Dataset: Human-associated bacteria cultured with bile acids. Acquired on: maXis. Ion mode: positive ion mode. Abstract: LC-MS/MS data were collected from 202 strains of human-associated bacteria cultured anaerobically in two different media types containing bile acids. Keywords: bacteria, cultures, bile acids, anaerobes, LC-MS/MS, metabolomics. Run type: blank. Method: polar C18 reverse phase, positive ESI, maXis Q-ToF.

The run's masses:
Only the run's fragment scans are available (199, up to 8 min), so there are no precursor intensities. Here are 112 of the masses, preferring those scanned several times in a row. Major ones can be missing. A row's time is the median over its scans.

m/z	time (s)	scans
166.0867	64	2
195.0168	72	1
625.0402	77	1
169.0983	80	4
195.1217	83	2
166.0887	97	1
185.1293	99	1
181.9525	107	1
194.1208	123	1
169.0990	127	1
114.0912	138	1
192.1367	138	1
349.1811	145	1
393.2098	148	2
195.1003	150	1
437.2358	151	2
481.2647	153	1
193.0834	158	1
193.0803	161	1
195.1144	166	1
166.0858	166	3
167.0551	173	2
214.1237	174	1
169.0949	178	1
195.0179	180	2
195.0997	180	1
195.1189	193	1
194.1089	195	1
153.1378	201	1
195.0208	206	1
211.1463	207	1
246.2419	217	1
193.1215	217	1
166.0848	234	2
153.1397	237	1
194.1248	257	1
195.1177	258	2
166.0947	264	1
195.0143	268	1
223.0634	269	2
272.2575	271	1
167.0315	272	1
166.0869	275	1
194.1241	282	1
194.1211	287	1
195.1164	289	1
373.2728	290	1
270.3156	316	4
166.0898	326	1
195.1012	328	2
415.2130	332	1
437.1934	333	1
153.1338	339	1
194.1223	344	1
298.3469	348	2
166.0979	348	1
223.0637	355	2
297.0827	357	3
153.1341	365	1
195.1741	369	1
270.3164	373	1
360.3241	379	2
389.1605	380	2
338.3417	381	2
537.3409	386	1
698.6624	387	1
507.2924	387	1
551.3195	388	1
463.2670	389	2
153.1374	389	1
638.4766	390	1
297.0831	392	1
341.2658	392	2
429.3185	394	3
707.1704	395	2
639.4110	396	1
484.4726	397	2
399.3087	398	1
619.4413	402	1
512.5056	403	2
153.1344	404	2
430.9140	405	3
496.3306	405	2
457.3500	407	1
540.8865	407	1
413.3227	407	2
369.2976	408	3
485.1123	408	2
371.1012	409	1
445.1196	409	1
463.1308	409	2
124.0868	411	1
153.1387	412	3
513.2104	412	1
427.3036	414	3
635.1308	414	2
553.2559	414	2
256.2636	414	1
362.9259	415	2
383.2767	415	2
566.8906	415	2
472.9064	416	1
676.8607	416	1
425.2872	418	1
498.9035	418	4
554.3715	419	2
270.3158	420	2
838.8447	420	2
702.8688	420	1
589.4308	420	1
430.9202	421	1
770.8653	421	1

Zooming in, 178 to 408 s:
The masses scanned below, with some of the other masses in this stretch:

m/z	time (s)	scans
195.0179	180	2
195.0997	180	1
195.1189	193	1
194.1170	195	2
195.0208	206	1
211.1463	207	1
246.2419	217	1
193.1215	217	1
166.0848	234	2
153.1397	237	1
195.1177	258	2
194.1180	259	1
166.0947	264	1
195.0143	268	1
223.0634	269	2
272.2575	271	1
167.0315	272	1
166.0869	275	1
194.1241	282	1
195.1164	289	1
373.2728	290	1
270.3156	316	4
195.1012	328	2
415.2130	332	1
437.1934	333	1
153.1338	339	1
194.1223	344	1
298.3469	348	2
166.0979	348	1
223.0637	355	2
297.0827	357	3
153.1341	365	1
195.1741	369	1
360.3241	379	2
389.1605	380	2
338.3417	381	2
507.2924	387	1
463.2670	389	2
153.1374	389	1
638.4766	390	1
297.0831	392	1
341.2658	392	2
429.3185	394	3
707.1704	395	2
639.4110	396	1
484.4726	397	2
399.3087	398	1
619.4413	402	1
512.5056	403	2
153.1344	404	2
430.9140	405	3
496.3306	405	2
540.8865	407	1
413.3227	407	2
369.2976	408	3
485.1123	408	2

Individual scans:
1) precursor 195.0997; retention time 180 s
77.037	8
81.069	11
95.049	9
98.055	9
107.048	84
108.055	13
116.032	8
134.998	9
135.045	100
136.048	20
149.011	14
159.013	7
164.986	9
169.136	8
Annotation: Fragments with one fitting formula: 108.055 C5H6N3+, 81.069 C6H9+.

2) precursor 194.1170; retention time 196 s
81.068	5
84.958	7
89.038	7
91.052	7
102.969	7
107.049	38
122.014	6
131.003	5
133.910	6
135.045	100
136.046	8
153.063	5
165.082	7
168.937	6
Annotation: The ion is C11H16NO2+. This scan alone may not settle the call.

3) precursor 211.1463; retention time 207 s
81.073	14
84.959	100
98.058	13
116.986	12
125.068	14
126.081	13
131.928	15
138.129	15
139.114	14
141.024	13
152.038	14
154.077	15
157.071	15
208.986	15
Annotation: Fragments with one fitting formula: 138.129 C9H16N+.

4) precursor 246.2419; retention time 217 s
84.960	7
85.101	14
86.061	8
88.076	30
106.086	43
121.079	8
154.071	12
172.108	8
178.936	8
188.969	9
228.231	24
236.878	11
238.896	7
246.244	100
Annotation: Ion formula probably C14H32NO2+.

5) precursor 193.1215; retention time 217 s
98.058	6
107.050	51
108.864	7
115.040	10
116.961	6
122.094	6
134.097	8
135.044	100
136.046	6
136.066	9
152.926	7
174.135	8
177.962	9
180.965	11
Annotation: C12H17O2+; most likely C12H16O2 as [M+H]+. No structure assigned. This scan alone may not settle the call.
Candidates for C12H16O2 [M+H]+, with the chance of each: Benzyl isovalerate, CC(C)CC(=O)OCc1ccccc1 0.13 | something else 0.87

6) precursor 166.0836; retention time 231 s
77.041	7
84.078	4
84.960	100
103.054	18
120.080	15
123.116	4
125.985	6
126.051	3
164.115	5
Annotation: Fragments with one fitting formula: 103.054 C8H7+.

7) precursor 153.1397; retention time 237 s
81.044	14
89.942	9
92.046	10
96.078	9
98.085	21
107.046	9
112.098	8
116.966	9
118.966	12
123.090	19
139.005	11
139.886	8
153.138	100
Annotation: Ion formula probably C9H17N2+. This scan alone may not settle the call.

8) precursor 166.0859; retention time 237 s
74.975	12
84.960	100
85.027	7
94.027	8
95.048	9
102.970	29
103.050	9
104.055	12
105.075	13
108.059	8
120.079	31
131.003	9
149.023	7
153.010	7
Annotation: Ion formula probably C9H12NO2+. Some main peaks are unassigned, so the spectrum may be mixed.

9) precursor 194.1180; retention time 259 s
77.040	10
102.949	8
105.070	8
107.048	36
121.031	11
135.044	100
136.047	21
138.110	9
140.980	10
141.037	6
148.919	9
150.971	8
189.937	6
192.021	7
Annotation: The ion is C11H16NO2+. This scan alone may not settle the call.
Candidates for C11H16NO2 [M]+, with the chance of each: (4-carboxyphenyl)methyl-trimethylazanium, C[N+](C)(C)Cc1ccc(C(=O)O)cc1 0.24 | something else 0.76

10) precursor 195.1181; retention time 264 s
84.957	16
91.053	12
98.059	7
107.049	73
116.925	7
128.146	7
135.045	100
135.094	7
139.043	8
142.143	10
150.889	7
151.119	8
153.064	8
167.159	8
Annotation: Fragments with one fitting formula: 91.053 C7H7+.

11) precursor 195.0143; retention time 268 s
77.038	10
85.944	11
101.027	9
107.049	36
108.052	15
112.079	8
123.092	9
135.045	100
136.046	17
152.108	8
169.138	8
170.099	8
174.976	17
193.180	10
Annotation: Unassigned.

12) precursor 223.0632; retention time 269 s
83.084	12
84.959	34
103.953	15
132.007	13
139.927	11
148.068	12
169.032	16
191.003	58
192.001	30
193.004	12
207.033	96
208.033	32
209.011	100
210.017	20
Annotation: Ion formula probably C9H19S3+. This scan alone may not settle the call. Some main peaks are unassigned, so the spectrum may be mixed.

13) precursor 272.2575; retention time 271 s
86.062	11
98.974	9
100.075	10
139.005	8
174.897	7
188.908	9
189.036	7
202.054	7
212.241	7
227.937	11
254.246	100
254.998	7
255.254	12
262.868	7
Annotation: The ion is C16H34NO2+.

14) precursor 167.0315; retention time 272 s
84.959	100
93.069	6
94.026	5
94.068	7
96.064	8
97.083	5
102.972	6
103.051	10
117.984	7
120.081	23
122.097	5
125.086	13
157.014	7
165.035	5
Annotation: Likely inorganic or metal-containing ion. This scan alone may not settle the call.

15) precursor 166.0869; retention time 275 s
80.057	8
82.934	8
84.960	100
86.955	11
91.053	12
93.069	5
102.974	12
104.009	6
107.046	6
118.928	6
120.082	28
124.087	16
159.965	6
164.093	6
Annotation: The ion is C9H12NO2+. This scan alone may not settle the call. Some main peaks are unassigned, so the spectrum may be mixed.

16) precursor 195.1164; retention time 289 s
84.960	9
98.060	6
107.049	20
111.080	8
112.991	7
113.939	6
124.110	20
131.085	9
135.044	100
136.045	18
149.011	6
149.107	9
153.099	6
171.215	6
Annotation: No confident match or formula.

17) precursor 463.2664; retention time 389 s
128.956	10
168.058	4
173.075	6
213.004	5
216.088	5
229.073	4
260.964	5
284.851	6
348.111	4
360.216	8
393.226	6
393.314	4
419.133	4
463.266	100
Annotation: Ion formula probably C24H40NaO7+. This scan alone may not settle the call.

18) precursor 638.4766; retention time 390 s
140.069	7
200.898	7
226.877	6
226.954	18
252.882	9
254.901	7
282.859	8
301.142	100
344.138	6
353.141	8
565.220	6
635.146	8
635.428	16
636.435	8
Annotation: Ion formula probably C33H69NO8P+. This scan alone may not settle the call.

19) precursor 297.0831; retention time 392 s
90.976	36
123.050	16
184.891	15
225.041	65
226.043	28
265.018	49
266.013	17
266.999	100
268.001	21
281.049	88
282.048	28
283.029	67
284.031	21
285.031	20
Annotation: Likely siloxane background ion. This scan alone may not settle the call.

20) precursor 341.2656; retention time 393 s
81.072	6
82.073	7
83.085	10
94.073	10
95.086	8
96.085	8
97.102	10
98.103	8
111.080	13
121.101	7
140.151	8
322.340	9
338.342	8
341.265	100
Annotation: Fragments with one fitting formula: 121.101 C9H13+, 95.086 C7H11+, 83.085 C6H11+.

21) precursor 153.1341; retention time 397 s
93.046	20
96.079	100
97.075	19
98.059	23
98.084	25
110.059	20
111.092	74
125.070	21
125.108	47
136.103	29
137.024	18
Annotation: Unassigned.

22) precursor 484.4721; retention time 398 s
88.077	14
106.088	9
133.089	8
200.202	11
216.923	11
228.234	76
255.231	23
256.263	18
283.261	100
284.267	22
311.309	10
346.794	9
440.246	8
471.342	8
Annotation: Ion formula probably C30H62NO3+. This scan alone may not settle the call.

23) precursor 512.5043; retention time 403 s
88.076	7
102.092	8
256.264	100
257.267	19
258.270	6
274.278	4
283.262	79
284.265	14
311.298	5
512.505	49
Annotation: The ion is C32H66NO3+. This scan alone may not settle the call.

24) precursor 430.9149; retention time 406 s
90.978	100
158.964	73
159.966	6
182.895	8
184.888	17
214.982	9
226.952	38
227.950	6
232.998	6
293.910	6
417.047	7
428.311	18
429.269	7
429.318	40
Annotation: Likely salt cluster ion.

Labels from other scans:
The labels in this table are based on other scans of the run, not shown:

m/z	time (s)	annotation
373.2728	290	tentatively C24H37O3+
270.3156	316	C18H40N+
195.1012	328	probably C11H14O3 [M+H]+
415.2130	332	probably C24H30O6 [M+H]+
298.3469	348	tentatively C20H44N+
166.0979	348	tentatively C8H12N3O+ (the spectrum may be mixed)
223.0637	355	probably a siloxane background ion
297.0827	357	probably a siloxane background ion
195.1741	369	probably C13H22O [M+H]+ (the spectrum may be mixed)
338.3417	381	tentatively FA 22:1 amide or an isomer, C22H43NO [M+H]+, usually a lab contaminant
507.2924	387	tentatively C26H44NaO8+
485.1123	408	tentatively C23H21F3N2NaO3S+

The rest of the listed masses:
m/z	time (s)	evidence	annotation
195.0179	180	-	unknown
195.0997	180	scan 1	unknown
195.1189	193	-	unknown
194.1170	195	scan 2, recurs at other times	probably C11H16NO2+ (perhaps background, or a peak's tail)
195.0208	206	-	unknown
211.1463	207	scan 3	unknown
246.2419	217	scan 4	tentatively C14H32NO2+
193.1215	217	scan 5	probably C12H16O2 [M+H]+
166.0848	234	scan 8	tentatively C9H12NO2+ (the spectrum may be mixed)
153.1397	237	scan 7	tentatively C9H17N2+
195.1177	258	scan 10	unknown
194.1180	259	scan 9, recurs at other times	probably C11H16NO2+ (perhaps background, or a peak's tail)
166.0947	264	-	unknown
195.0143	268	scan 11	unknown
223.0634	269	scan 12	tentatively C9H19S3+ (the spectrum may be mixed)
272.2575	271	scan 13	probably C16H34NO2+
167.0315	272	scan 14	probably an inorganic or metal-containing ion
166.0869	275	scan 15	probably C9H12NO2+ (the spectrum may be mixed)
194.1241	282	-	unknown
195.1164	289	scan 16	unknown
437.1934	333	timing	probably [M+Na]+ of the molecule that gives 415.2130 (C24H30O6)
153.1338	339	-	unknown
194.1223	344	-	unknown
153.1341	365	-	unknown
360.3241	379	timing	probably [M+Na]+ of the molecule that gives 338.3417 (tentatively FA 22:1 amide or an isomer), usually a lab contaminant
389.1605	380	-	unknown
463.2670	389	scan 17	tentatively C24H40NaO7+
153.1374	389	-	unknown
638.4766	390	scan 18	tentatively C33H69NO8P+
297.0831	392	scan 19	probably a siloxane background ion
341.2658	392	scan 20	unknown
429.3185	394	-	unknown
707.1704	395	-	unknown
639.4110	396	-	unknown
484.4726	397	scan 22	tentatively C30H62NO3+
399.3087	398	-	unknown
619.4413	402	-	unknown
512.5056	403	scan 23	probably C32H66NO3+
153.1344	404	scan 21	unknown
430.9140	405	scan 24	probably a salt cluster ion
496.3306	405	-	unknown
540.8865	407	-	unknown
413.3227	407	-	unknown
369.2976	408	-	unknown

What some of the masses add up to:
- At 332 s, 2 masses probably come from one molecule, C24H30O6: 415.2130 [M+H]+ and 437.1934 [M+Na]+.
- At 381 s, 2 masses probably come from one molecule, tentatively FA 22:1 amide or an isomer (C22H43NO), usually a lab contaminant: 338.3417 [M+H]+ and 360.3241 [M+Na]+.